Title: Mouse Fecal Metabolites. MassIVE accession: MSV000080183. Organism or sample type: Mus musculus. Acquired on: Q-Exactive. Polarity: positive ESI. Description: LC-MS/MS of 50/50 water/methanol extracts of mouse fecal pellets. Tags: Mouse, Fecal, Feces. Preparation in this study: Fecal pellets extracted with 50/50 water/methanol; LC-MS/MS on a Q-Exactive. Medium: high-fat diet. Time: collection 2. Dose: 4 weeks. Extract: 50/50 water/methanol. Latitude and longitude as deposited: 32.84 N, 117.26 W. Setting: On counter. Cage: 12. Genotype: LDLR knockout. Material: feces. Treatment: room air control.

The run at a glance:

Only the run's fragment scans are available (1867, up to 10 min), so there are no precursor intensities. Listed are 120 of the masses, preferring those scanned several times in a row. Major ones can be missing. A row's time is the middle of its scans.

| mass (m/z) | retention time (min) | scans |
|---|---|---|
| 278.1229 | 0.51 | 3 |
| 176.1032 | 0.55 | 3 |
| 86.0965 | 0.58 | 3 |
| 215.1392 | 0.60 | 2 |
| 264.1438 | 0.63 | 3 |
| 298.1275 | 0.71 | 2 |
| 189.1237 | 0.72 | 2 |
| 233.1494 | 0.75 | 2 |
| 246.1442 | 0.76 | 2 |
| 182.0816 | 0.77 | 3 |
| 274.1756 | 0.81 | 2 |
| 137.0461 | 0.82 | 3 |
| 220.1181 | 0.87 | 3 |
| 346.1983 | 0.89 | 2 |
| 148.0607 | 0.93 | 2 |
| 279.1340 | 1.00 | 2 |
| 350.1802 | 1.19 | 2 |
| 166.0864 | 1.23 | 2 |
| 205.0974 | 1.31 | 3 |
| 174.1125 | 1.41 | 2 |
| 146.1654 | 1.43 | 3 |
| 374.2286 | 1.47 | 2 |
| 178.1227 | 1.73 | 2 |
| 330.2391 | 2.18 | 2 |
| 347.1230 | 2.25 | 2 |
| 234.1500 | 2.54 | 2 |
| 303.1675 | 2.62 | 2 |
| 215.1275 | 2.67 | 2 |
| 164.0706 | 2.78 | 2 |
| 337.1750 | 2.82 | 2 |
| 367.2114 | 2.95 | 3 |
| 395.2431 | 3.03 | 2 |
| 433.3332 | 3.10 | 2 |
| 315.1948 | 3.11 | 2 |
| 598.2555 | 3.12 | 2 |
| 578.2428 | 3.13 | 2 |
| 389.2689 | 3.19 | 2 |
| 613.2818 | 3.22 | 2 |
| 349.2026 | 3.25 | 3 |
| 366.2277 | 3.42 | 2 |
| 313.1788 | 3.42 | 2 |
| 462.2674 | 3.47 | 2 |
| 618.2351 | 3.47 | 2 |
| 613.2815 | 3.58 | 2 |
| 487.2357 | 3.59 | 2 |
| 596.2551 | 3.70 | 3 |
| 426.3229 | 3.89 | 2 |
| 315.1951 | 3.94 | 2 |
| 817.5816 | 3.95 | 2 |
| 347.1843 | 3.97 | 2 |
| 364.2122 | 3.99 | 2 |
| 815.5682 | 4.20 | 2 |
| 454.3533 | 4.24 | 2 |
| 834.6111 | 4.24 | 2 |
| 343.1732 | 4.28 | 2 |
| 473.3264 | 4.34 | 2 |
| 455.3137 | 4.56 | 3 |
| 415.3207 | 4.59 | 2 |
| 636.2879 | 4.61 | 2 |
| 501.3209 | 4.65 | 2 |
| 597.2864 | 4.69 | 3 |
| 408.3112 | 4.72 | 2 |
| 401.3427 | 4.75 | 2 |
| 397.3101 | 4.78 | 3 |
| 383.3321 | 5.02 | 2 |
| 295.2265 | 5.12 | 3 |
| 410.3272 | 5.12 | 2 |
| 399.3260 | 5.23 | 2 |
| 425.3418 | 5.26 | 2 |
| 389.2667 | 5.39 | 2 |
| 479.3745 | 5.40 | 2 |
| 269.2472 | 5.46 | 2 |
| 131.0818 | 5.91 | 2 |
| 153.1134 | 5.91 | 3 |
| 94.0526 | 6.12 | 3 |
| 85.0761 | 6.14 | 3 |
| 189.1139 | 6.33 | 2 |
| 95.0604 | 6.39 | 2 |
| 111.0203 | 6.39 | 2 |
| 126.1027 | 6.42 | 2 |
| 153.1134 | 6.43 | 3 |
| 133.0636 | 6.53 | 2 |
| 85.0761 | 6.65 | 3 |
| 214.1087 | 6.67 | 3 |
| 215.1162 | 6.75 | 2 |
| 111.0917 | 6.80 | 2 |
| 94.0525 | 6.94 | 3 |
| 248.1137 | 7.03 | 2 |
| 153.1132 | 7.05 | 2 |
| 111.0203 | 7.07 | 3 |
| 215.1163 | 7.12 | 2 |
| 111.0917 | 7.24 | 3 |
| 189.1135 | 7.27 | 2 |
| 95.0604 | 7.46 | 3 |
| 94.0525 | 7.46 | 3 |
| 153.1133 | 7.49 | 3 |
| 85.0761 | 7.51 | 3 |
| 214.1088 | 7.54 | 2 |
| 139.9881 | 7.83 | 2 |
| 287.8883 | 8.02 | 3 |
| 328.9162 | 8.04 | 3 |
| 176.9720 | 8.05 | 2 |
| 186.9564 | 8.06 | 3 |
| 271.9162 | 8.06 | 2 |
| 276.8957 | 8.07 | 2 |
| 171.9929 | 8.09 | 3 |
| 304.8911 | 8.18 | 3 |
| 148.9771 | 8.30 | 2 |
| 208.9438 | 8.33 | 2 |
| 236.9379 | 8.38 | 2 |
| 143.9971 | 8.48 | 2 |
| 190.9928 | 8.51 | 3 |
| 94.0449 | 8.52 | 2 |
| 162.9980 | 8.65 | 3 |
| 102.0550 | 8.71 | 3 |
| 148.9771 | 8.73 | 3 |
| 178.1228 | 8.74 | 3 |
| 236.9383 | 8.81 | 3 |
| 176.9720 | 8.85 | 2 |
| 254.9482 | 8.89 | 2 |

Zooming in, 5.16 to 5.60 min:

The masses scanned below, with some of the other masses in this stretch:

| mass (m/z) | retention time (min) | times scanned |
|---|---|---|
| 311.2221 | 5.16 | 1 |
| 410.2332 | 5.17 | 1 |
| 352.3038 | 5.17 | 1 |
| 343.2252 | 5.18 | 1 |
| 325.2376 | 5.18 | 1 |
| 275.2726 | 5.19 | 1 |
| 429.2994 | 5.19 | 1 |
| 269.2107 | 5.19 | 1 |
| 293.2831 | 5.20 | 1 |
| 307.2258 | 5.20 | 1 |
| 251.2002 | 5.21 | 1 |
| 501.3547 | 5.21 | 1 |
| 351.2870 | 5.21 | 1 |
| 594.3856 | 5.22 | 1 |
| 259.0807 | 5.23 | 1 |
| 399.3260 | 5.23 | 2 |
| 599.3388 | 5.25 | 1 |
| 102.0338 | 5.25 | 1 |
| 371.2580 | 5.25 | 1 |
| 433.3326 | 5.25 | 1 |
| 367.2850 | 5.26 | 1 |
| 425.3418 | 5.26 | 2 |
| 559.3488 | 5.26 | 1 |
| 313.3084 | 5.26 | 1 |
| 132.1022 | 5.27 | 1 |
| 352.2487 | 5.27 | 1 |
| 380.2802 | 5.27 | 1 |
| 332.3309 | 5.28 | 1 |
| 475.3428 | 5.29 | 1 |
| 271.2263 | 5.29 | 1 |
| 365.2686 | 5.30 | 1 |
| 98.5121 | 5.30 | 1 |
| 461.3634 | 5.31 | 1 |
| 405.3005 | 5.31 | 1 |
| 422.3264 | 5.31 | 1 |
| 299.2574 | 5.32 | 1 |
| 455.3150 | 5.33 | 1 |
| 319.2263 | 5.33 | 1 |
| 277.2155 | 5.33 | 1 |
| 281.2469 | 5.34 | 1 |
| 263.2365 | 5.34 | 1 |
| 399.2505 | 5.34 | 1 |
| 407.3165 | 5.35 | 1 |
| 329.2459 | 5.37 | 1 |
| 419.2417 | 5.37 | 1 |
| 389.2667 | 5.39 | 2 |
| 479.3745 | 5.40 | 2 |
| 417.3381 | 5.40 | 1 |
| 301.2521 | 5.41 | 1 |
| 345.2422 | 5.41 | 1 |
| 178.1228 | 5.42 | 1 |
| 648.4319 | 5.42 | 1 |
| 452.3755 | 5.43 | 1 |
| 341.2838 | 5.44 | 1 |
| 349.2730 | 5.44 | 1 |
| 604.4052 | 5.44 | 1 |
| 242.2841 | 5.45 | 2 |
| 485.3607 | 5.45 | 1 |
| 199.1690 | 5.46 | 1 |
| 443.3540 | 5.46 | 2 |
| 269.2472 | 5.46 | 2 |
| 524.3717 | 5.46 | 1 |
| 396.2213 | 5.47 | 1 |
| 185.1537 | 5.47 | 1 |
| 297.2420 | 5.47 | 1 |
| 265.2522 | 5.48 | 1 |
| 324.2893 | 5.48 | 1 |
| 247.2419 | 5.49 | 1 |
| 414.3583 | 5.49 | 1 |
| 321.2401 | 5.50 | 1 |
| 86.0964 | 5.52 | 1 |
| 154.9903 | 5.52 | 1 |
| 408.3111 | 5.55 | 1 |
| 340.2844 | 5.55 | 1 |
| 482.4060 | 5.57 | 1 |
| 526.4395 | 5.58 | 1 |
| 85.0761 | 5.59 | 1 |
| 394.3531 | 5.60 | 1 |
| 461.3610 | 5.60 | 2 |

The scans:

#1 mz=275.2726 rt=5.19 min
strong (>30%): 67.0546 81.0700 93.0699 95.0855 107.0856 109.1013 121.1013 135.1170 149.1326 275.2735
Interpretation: Composition C20H35+; not identified further.
Peaks: 275.2735 precursor; 149.1326 C11H17+; 135.1170 C10H15+; 121.1013 C9H13+; 109.1013 C8H13+; 107.0856 C8H11+; 95.0855 C7H11+; 93.0699 C7H9+; 81.0700 C6H9+; 67.0546 C5H7+

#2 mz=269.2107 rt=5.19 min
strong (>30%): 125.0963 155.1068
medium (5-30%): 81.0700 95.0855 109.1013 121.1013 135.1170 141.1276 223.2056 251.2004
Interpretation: Tentatively the lipid FA 16:2;O (C16H28O3, [M+H]+).
Peaks: 251.2004 C16H27O2+ loss of H2O; 223.2056 C15H27O+ loss of CH2O2; 155.1068 C9H15O2+; 141.1276 C9H17O+; 135.1170 C10H15+; 125.0963 C8H13O+; 121.1013 C9H13+; 109.1013 C8H13+; 95.0855 C7H11+; 81.0700 C6H9+

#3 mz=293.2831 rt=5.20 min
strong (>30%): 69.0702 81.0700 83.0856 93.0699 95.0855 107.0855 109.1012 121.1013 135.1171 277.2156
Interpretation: Best ion formula, uncertain: C20H37O+.
Peaks: 135.1171 C10H15+; 121.1013 C9H13+; 109.1012 C8H13+; 107.0855 C8H11+; 95.0855 C7H11+; 93.0699 C7H9+; 83.0856 C6H11+; 81.0700 C6H9+; 69.0702 C5H9+

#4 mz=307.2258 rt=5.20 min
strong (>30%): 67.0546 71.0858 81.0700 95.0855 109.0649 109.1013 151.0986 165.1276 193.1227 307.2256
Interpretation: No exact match. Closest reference: FA 18:3;O ([M+H]+ 295.2268), shifted by +12.0000 (+C). Ion C19H31O3+, neutral C19H30O3. The scaffold is a hypothesis.
Peaks: 307.2256 precursor; 165.1276 C11H17O+; 109.1013 C8H13+; 109.0649 C7H9O+; 95.0855 C7H11+; 81.0700 C6H9+; 71.0858 C5H11+; 67.0546 C5H7+

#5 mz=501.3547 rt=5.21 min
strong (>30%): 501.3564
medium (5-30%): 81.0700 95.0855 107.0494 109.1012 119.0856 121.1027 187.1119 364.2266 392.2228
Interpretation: Best ion formula, uncertain: C31H49O5+. A better scan would help confirm this.
Chance of each structure for C31H48O5 [M+H]+: CC(=O)OC(CC=O)C(C)C1CCC2(C)C3=C(CCC12C)C1(C)CCC(OC(C)=O)C(C)(C)C1CC3, p=15%; not listed, p=85%
Peaks: 501.3564 precursor; 364.2266 C21H32O5+•; 187.1119 C13H15O+; 119.0856 C9H11+; 109.1012 C8H13+; 107.0494 C7H7O+; 95.0855 C7H11+; 81.0700 C6H9+

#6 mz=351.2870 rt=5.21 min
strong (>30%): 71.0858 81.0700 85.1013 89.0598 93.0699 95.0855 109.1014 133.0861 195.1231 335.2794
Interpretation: By mass alone: 109.1014 C8H13+, 95.0855 C7H11+, 93.0699 C7H9+, 89.0598 C4H9O2+, 85.1013 C6H13+, 81.0700 C6H9+, 71.0858 C5H11+. Often a marker: 89.0598 (polyethylene glycol unit); isomers are possible.

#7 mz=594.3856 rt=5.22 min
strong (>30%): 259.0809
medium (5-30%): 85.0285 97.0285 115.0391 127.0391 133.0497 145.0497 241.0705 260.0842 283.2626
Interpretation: C29H56NO11+; most likely C29H52O11 as [M+NH4]+. No structure assigned.
Peaks: 283.2626 C18H35O2+; 259.0809 C11H15O7+; 241.0705 C11H13O6+; 145.0497 C6H9O4+; 133.0497 C5H9O4+; 127.0391 C6H7O3+; 115.0391 C5H7O3+; 97.0285 C5H5O2+; 85.0285 C4H5O2+

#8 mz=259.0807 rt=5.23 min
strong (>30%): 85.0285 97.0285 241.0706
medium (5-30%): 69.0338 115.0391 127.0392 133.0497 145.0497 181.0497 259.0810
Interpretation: Composition C11H15O7+; not identified further.
Peaks: 259.0810 precursor; 241.0706 C11H13O6+ loss of H2O; 181.0497 C9H9O4+ loss of C2H6O3; 145.0497 C6H9O4+; 133.0497 C5H9O4+; 127.0392 C6H7O3+; 115.0391 C5H7O3+; 97.0285 C5H5O2+; 85.0285 C4H5O2+; 69.0338 C4H5O+

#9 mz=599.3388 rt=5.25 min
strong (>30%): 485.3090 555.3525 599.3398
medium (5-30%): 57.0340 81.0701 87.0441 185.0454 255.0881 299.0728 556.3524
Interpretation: Elutes with scan 7, and the two masses fit one molecule, C29H52O11, as [M+NH4]+ there and [M+Na]+ here. So this ion is probably C29H52NaO11+.
Peaks: 599.3398 precursor; 555.3525 C28H52NaO9+ loss of CO2; 299.0728 C11H16NaO8+; 255.0881 C12H15O6+; 185.0454 C8H9O5+; 87.0441 C4H7O2+; 81.0701 C6H9+; 57.0340 C3H5O+

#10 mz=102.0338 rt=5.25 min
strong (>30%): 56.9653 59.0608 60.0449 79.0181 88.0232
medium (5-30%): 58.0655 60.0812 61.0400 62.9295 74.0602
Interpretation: No annotation.

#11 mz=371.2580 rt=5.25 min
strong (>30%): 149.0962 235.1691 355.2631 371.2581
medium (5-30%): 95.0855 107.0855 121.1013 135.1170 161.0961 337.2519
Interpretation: Likely 3-oxochola-4,6-dien-24-oate, CC(CCC(=O)O)C1CCC2C3C=CC4=CC(=O)CCC4(C)C3CCC12C (C24H34O3, [M+H]+).
Chance of each structure for C24H34O3 [M+H]+: 3-oxochola-4,6-dien-24-oate, CC(CCC(=O)O)C1CCC2C3C=CC4=CC(=O)CCC4(C)C3CCC12C, p=85%; C=CCC1CC2=CC(=O)CCC2(C)C2CCC3(C)C(CC(=O)O)CCC3C12, p=3%; not listed, p=12%
Peaks: 371.2581 precursor; 235.1691 C15H23O2+; 161.0961 C11H13O+; 149.0962 C10H13O+; 135.1170 C10H15+; 121.1013 C9H13+; 107.0855 C8H11+; 95.0855 C7H11+

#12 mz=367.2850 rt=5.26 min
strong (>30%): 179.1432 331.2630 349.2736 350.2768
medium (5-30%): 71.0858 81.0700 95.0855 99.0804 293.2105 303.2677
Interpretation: C22H39O4+; most likely C22H38O4 as [M+H]+. No structure assigned.
Peaks: 349.2736 C22H37O3+ loss of H2O; 331.2630 C22H35O2+ loss of 2 H2O; 303.2677 C21H35O+ loss of CH2O2 + H2O; 293.2105 C18H29O3+ loss of C4H10O; 179.1432 C12H19O+; 99.0804 C6H11O+; 95.0855 C7H11+; 81.0700 C6H9+; 71.0858 C5H11+

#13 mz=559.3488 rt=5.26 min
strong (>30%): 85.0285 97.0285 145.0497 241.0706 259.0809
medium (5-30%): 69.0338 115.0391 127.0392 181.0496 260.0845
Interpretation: Elutes with scan 7, and the two masses fit one molecule, C29H52O11, as [M+NH4]+ there and [M+H-H2O]+ here. So this ion is probably C29H51O10+.
Peaks: 259.0809 C11H15O7+; 241.0706 C11H13O6+; 181.0496 C9H9O4+; 145.0497 C6H9O4+; 127.0392 C6H7O3+; 115.0391 C5H7O3+; 97.0285 C5H5O2+; 85.0285 C4H5O2+; 69.0338 C4H5O+

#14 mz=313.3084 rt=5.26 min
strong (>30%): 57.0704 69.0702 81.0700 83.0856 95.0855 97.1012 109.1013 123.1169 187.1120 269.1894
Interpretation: C20H41O2+; most likely C20H40O2 as [M+H]+. No structure assigned.
Peaks: 123.1169 C9H15+; 109.1013 C8H13+; 97.1012 C7H13+; 95.0855 C7H11+; 83.0856 C6H11+; 81.0700 C6H9+; 69.0702 C5H9+; 57.0704 C4H9+

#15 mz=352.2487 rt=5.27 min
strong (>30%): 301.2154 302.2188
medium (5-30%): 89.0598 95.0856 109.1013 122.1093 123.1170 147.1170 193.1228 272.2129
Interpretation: Best ion formula, uncertain: C20H34NO4+.

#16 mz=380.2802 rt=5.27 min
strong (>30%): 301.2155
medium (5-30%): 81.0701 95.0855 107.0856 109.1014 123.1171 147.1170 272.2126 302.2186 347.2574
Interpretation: Best ion formula, uncertain: C22H38NO4+.
Peaks: 301.2155 C20H29O2+; 272.2126 C19H28O+•; 147.1170 C11H15+; 123.1171 C9H15+; 109.1014 C8H13+; 107.0856 C8H11+; 95.0855 C7H11+; 81.0701 C6H9+

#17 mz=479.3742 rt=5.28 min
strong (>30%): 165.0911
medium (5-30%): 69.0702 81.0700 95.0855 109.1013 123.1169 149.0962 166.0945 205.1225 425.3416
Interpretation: Tentatively Cc1c(C)c2c(c(C)c1O)CCC(C)(CCCC(C)CCCC(C)(O)CCC(O)C(C)(C)O)O2 or a related isomer (C29H50O5, [M+H]+).
Chance of each structure for C29H50O5 [M+H]+: Cc1c(C)c2c(c(C)c1O)CCC(C)(CCCC(C)CCCC(C)(O)CCC(O)C(C)(C)O)O2, p=12%; CCC(O)C(O)CCC(C)(O)CCCC(C)CCCC1(C)CCc2c(C)c(O)c(C)c(C)c2O1, p=6%; Cc1c(C)c2c(c(C)c1O)CCC(C)(CCCC(CO)CCCC(CO)CCCC(C)CO)O2, p=4%; not listed, p=78%
Peaks: 425.3416 C29H45O2+ loss of 3 H2O; 205.1225 C13H17O2+; 165.0911 C10H13O2+; 149.0962 C10H13O+; 123.1169 C9H15+; 109.1013 C8H13+; 95.0855 C7H11+; 81.0700 C6H9+; 69.0702 C5H9+

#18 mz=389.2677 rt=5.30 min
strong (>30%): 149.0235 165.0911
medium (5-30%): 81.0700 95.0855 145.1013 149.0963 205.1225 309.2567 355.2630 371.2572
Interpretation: Composition C24H37O4+; not identified further.
Peaks: 371.2572 C24H35O3+ loss of H2O; 309.2567 C23H33+ loss of CH4O4; 205.1225 C13H17O2+; 165.0911 C10H13O2+; 149.0963 C10H13O+; 149.0235 C8H5O3+; 145.1013 C11H13+; 95.0855 C7H11+; 81.0700 C6H9+

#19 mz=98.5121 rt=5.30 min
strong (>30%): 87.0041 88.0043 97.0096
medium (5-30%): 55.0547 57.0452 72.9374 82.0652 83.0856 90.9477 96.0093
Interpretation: No annotation.

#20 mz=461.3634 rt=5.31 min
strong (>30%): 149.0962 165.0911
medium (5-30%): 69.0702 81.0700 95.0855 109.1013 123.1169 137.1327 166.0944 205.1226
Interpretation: Composition C29H49O4+; not identified further.
Peaks: 205.1226 C13H17O2+; 165.0911 C10H13O2+; 149.0962 C10H13O+; 137.1327 C10H17+; 123.1169 C9H15+; 109.1013 C8H13+; 95.0855 C7H11+; 81.0700 C6H9+; 69.0702 C5H9+

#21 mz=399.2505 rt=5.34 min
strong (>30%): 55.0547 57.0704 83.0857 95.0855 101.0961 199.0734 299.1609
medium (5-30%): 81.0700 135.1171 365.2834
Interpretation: Tentatively Tri(butoxyethyl)phosphate, CCCCOCCOP(=O)(OCCOCCCC)OCCOCCCC (C18H39O7P, [M+H]+).
Chance of each structure for C18H39O7P [M+H]+: Tri(butoxyethyl)phosphate, CCCCOCCOP(=O)(OCCOCCCC)OCCOCCCC, p=66%; tris[2-(2-methylpropoxy)ethyl] phosphate, CC(C)COCCOP(=O)(OCCOCC(C)C)OCCOCC(C)C, p=3%; tris(2-butan-2-yloxyethyl) phosphate, CCC(C)OCCOP(=O)(OCCOC(C)CC)OCCOC(C)CC, p=3%; not listed, p=28%
Peaks: 299.1609 C12H28O6P+; 199.0734 C6H16O5P+; 135.1171 C10H15+; 101.0961 C6H13O+; 95.0855 C7H11+; 83.0857 C6H11+; 81.0700 C6H9+; 57.0704 C4H9+; 55.0547 C4H7+

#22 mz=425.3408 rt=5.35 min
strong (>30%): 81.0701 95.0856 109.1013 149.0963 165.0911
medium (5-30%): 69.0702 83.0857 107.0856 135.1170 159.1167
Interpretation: C29H45O2+; most likely C29H44O2 as [M+H]+. No structure assigned.
Chance of each structure: alpha-Tocotrienol, CC(C)=CCCC(C)=CCCC(C)=CCCC1(C)CCc2c(C)c(O)c(C)c(C)c2O1 as [M+H]+, p=50%; C=C(CCC=C(C)CCC=C(C)CCC=C(C)C)CCc1c(C)c(O)c(C)c(C)c1O as [M+H]+, p=7%; CC(C)=CCCC(C)=CCCC(C)=CCCC(C)(O)CCc1c(C)c(O)c(C)c(C)c1O as [M+H-H2O]+, p=5%; C=CC(=C(C)CCC=C(C)CCCC(C)C)C1(C)CCc2c(C)c(O)c(C)c(C)c2O1 as [M+H]+, p=4%; CC(C)=CCCC(C)=CCCC(C)=CCCC(C)(O)CCc1c(C)c(C)c(O)c(O)c1C as [M+H-H2O]+, p=4%; not listed, p=30%
Peaks: 165.0911 C10H13O2+; 159.1167 C12H15+; 149.0963 C10H13O+; 135.1170 C10H15+; 109.1013 C8H13+; 107.0856 C8H11+; 95.0856 C7H11+; 83.0857 C6H11+; 81.0701 C6H9+; 69.0702 C5H9+

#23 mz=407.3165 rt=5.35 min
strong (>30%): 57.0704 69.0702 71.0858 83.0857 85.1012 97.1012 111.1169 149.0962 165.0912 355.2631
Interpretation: Best ion formula, uncertain: C25H43O4+.
Peaks: 355.2631 C24H35O2+; 165.0912 C10H13O2+; 149.0962 C10H13O+; 111.1169 C8H15+; 97.1012 C7H13+; 85.1012 C6H13+; 83.0857 C6H11+; 71.0858 C5H11+; 69.0702 C5H9+; 57.0704 C4H9+

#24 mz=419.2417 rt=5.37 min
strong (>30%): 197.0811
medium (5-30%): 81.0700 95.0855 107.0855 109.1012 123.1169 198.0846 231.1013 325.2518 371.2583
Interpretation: C24H35O6+; most likely C24H34O6 as [M+H]+. No structure assigned. Likely class: Prenol lipids.
Peaks: 231.1013 C14H15O3+; 197.0811 C10H13O4+; 123.1169 C9H15+; 109.1012 C8H13+; 107.0855 C8H11+; 95.0855 C7H11+; 81.0700 C6H9+

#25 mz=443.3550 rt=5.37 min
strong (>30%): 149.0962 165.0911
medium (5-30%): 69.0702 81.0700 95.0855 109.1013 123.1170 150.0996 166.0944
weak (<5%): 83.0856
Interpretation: Appears at about the same time as scan 17, and the two masses fit one molecule, C29H50O5, as [M+H]+ there and [M+H-2H2O]+ here. So this ion is probably C29H47O3+.
Peaks: 165.0911 C10H13O2+; 149.0962 C10H13O+; 123.1170 C9H15+; 109.1013 C8H13+; 95.0855 C7H11+; 83.0856 C6H11+; 81.0700 C6H9+; 69.0702 C5H9+

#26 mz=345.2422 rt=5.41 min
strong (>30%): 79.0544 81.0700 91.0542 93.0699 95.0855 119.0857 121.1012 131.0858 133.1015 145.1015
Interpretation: Best ion formula, uncertain: C22H33O3+.
Peaks: 145.1015 C11H13+; 133.1015 C10H13+; 131.0858 C10H11+; 121.1012 C9H13+; 119.0857 C9H11+; 95.0855 C7H11+; 93.0699 C7H9+; 91.0542 C7H7+; 81.0700 C6H9+; 79.0544 C6H7+

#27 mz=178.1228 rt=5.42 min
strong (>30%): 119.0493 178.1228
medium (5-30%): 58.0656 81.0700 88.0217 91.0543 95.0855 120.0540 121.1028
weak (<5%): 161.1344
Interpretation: Composition C11H16NO+; not identified further.
Chance of each structure for C11H16NO [M]+: (3-formylphenyl)methyl-trimethylazanium, C[N+](C)(C)Cc1cccc(C=O)c1, p=27%; (2-formylphenyl)methyl-trimethylazanium, C[N+](C)(C)Cc1ccccc1C=O, p=27%; trimethyl(phenacyl)azanium, C[N+](C)(C)CC(=O)c1ccccc1, p=16%; (4-formylphenyl)methyl-trimethylazanium, C[N+](C)(C)Cc1ccc(C=O)cc1, p=4%; not listed, p=26%
Peaks: 178.1228 precursor; 119.0493 C8H7O+ loss of C3H9N; 95.0855 C7H11+ loss of C4H5NO; 91.0543 C7H7+ loss of C4H9NO; 81.0700 C6H9+ loss of C5H7NO; 58.0656 C3H8N+

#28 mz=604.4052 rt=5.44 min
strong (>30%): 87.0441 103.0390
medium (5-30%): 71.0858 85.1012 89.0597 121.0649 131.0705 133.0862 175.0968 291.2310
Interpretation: Tentatively CCCCCCCCCc1ccc(OCCOCCOCCOCCOCCOCCOCCOCC(=O)O)cc1 or a related isomer (C31H54O10, [M+NH4]+). Likely class: Phenol ethers.
Chance of each structure for C31H54O10 [M+NH4]+: CCCCCCCCCc1ccc(OCCOCCOCCOCCOCCOCCOCCOCC(=O)O)cc1, p=39%; CCC(C)CCC(CC)c1ccc(OCCOCCOCCOCCOCCOCCOCCOCC(=O)O)cc1, p=5%; CCCCCCC(C)(C)c1ccc(OCCOCCOCCOCCOCCOCCOCCOCC(=O)O)cc1 (in silico), p=3%; not listed, p=53%
Peaks: 291.2310 C19H31O2+; 175.0968 C8H15O4+; 133.0862 C6H13O3+; 131.0705 C6H11O3+; 121.0649 C8H9O+; 103.0390 C4H7O3+; 89.0597 C4H9O2+; 87.0441 C4H7O2+; 85.1012 C6H13+; 71.0858 C5H11+

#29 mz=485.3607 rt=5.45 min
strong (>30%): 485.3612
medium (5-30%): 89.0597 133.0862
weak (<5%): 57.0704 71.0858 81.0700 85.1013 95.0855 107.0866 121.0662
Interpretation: Best ion formula, uncertain: C31H49O4+. A better scan would help confirm this.
Peaks: 485.3612 precursor; 107.0866 C8H11+; 95.0855 C7H11+; 85.1013 C6H13+; 81.0700 C6H9+; 71.0858 C5H11+; 57.0704 C4H9+

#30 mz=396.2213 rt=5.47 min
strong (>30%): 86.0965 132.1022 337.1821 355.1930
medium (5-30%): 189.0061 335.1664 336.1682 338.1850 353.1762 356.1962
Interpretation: Formula candidates: C21H34NO4S+ 0.47. By mass alone: 86.0965 C5H12N+. Often a marker: 86.0965 (leucine or isoleucine immonium); isomers are possible.

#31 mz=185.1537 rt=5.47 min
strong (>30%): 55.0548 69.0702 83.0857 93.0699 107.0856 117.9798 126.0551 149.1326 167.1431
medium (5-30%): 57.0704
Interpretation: Likely delta-Undecalactone, CCCCCCC1CCCC(=O)O1 or a close isomer (C11H20O2, [M+H]+).
Chance of each structure: delta-Undecalactone, CCCCCCC1CCCC(=O)O1 as [M+H]+, p=21%; 11-hydroxyundecanoic acid, O=C(O)CCCCCCCCCCO as [M+H-H2O]+, p=6%; CCCCCCC1(C)CCC(=O)O1 as [M+H]+, p=4%; not listed, p=69%
Peaks: 167.1431 C11H19O+ loss of H2O; 149.1326 C11H17+ loss of 2 H2O; 107.0856 C8H11+; 93.0699 C7H9+; 83.0857 C6H11+; 69.0702 C5H9+; 57.0704 C4H9+; 55.0548 C4H7+

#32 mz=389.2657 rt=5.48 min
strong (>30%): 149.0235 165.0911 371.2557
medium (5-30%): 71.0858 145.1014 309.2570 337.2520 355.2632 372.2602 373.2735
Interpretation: Best ion formula, uncertain: C24H37O4+. A better scan would help confirm this.
Peaks: 371.2557 C24H35O3+ loss of H2O; 309.2570 C23H33+ loss of CH4O4; 165.0911 C10H13O2+; 149.0235 C8H5O3+; 145.1014 C11H13+; 71.0858 C5H11+

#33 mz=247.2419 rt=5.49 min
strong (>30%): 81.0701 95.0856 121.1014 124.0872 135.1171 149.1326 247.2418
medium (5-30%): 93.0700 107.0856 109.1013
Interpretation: Composition C18H31+; not identified further.
Chance of each structure: octadeca-7,9,12-trien-6-ol, CCCCCC=CCC=CC=CC(O)CCCCC as [M+H-H2O]+, p=16%; octadeca-9,12,15-trien-8-ol, CCC=CCC=CCC=CC(O)CCCCCCC as [M+H-H2O]+, p=8%; octadeca-3,6,9,12-tetraene, CCC=CCC=CCC=CCC=CCCCCC as [M+H]+, p=6%; not listed, p=70%
Peaks: 247.2418 precursor; 149.1326 C11H17+ loss of C7H14; 135.1171 C10H15+; 121.1014 C9H13+; 109.1013 C8H13+; 107.0856 C8H11+; 95.0856 C7H11+; 93.0700 C7H9+; 81.0701 C6H9+

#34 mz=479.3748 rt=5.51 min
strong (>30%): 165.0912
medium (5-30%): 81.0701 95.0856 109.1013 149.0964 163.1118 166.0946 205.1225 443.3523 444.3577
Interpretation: C29H51O5+; most likely C29H50O5 as [M+H]+. No structure assigned.
Peaks: 443.3523 C29H47O3+ loss of 2 H2O; 205.1225 C13H17O2+; 165.0912 C10H13O2+; 163.1118 C11H15O+; 149.0964 C10H13O+; 109.1013 C8H13+; 95.0856 C7H11+; 81.0701 C6H9+

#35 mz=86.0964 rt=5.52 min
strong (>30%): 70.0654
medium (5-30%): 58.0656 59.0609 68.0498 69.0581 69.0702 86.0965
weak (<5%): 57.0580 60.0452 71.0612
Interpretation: C5H12N+; most likely C5H11N as [M+H]+. No structure assigned.
Chance of each structure for C5H11N [M+H]+: Piperidine, C1CCNCC1, p=9%; Cyclopentylamine, NC1CCCC1, p=4%; not listed, p=87%
Peaks: 86.0965 precursor; 70.0654 C4H8N+ loss of CH4; 69.0702 C5H9+ loss of NH3; 58.0656 C3H8N+ loss of C2H4

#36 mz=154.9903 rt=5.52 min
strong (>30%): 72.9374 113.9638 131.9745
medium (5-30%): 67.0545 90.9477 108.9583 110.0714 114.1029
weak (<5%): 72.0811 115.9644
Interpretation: Reads as inorganic or metal-containing ion.

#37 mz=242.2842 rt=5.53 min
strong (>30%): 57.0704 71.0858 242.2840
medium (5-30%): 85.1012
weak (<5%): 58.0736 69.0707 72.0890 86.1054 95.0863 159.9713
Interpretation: Composition C16H36N+; not identified further.
Peaks: 242.2840 precursor; 85.1012 C6H13+; 71.0858 C5H11+; 57.0704 C4H9+

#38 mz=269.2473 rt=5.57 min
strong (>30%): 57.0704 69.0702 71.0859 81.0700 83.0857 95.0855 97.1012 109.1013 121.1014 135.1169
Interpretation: Composition C17H33O2+; not identified further.
Chance of each structure for C17H34O3 [M+H-H2O]+: methyl 7-hydroxyhexadecanoate, CCCCCCCCCC(O)CCCCCC(=O)OC, p=7%; methyl 10-hydroxyhexadecanoate, CCCCCCC(O)CCCCCCCCC(=O)OC, p=7%; methyl 8-hydroxyhexadecanoate, CCCCCCCCC(O)CCCCCCC(=O)OC, p=6%; methyl 6-hydroxyhexadecanoate, CCCCCCCCCCC(O)CCCCC(=O)OC, p=5%; methyl 9-hydroxyhexadecanoate, CCCCCCCC(O)CCCCCCCC(=O)OC, p=3%; not listed, p=72%
Peaks: 135.1169 C10H15+; 121.1014 C9H13+; 109.1013 C8H13+; 97.1012 C7H13+; 95.0855 C7H11+; 83.0857 C6H11+; 81.0700 C6H9+; 71.0859 C5H11+; 69.0702 C5H9+; 57.0704 C4H9+

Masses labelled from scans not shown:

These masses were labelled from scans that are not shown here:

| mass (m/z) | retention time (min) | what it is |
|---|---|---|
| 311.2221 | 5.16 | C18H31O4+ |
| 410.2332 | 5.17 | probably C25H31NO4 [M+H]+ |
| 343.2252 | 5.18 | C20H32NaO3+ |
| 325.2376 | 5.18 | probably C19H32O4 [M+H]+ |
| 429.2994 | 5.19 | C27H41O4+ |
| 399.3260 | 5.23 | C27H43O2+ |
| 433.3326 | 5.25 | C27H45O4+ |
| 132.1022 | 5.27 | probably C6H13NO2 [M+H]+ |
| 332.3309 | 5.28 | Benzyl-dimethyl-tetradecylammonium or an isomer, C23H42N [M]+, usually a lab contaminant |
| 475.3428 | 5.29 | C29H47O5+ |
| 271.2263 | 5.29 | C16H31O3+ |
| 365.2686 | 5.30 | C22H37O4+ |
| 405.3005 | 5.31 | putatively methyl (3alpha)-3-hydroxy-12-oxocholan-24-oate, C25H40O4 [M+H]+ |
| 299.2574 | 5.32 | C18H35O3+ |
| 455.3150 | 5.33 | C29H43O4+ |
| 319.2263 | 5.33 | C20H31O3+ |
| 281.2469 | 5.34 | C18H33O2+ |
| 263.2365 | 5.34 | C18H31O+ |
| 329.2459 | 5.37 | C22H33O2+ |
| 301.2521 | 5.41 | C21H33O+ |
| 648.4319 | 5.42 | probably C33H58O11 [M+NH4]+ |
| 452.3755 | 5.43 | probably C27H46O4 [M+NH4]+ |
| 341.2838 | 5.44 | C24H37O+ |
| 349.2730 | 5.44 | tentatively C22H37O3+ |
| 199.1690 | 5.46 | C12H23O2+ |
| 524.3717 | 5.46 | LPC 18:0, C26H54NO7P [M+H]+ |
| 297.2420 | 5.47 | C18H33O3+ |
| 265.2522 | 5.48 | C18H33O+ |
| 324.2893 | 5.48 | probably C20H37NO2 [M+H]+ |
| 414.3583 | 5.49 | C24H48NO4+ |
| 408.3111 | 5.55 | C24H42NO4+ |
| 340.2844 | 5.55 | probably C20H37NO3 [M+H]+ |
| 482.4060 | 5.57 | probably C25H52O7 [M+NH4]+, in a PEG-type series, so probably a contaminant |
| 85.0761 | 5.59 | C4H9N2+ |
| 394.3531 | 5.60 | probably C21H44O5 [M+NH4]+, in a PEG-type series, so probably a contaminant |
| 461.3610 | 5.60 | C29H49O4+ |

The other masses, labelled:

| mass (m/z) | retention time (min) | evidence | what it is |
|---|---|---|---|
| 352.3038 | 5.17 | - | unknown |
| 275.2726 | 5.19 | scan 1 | C20H35+ |
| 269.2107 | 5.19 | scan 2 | tentatively FA 16:2;O, C16H28O3 [M+H]+ |
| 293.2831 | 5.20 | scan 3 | tentatively C20H37O+ |
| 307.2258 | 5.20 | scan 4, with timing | probably [M+H-H2O]+ of the molecule that gives 325.2376 (C19H32O4) |
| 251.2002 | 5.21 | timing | probably [M+H-H2O]+ of the molecule that gives 269.2107 (tentatively FA 16:2;O) |
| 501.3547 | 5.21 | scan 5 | tentatively C31H49O5+ |
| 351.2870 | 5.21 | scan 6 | unknown |
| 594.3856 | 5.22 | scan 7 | probably C29H52O11 [M+NH4]+ |
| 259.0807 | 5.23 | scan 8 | C11H15O7+ |
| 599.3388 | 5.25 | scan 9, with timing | probably [M+Na]+ of the molecule that gives 594.3856 (C29H52O11) |
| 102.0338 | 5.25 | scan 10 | unknown |
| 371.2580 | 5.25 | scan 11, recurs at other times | likely 3-oxochola-4,6-dien-24-oate, C24H34O3 [M+H]+ (perhaps background, or a peak's tail) |
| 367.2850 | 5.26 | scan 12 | probably C22H38O4 [M+H]+ |
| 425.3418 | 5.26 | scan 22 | probably C29H44O2 [M+H]+ |
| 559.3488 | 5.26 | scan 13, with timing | probably [M+H-H2O]+ of the molecule that gives 594.3856 (C29H52O11) |
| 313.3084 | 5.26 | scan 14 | probably C20H40O2 [M+H]+ |
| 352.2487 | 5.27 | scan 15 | tentatively C20H34NO4+ |
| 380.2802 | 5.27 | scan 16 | tentatively C22H38NO4+ |
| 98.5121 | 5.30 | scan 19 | unknown |
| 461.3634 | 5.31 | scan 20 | C29H49O4+ |
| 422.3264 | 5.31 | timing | probably [M+NH4]+ of the molecule that gives 405.3005 (C25H40O4) |
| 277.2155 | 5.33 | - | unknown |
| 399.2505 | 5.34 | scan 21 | tentatively Tri(butoxyethyl)phosphate, C18H39O7P [M+H]+, usually a lab contaminant |
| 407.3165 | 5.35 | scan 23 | tentatively C25H43O4+ |
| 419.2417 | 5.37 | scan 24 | probably C24H34O6 [M+H]+ |
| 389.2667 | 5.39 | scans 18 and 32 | C24H37O4+ |
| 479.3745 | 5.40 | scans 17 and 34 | tentatively Cc1c(C)c2c(c(C)c1O)CCC(C)(CCCC(C)CCCC(C)(O)CCC(O)C(C)(C)O)O2 or an isomer, C29H50O5 [M+H]+ |
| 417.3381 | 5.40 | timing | probably [M+H-H2O]+ of the molecule that gives 452.3755 (C27H46O4) |
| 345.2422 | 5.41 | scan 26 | tentatively C22H33O3+ |
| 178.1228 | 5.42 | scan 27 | C11H16NO+ |
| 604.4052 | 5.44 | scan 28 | tentatively CCCCCCCCCc1ccc(OCCOCCOCCOCCOCCOCCOCCOCC(=O)O)cc1 or an isomer, C31H54O10 [M+NH4]+, usually a lab contaminant |
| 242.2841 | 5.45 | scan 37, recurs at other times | C16H36N+ (perhaps background, or a peak's tail) |
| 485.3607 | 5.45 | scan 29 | tentatively C31H49O4+ |
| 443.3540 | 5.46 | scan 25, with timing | probably [M+H-2H2O]+ of the molecule that gives 479.3745 (C29H50O5) |
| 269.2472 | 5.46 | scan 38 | C17H33O2+ |
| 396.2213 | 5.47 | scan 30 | unknown |
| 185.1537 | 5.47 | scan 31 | likely delta-Undecalactone or an isomer, C11H20O2 [M+H]+ |
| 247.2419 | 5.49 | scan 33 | C18H31+ |
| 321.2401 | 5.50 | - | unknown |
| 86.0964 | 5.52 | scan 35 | probably C5H11N [M+H]+ |
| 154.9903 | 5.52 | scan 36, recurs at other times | probably an inorganic or metal-containing ion (perhaps background, or a peak's tail) |
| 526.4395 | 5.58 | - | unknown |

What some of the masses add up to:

- At 5.18 min, 2 masses probably come from one molecule, C19H32O4: 325.2376 [M+H]+ and 307.2258 [M+H-H2O]+.
- At 5.19 min, 2 masses probably come from one molecule, tentatively FA 16:2;O (C16H28O3): 269.2107 [M+H]+ and 251.2002 [M+H-H2O]+.
- At 5.22 min, 3 masses probably come from one molecule, C29H52O11: 594.3856 [M+NH4]+, 599.3388 [M+Na]+ and 559.3488 [M+H-H2O]+.
- At 5.31 min, 2 masses probably come from one molecule, putatively methyl (3alpha)-3-hydroxy-12-oxocholan-24-oate (C25H40O4): 405.3005 [M+H]+ and 422.3264 [M+NH4]+.
- At 5.40 min, 2 masses probably come from one molecule, tentatively Cc1c(C)c2c(c(C)c1O)CCC(C)(CCCC(C)CCCC(C)(O)CCC(O)C(C)(C)O)O2 or an isomer (C29H50O5): 479.3745 [M+H]+ and 443.3540 [M+H-2H2O]+.
- At 5.43 min, 2 masses probably come from one molecule, C27H46O4: 452.3755 [M+NH4]+ and 417.3381 [M+H-H2O]+.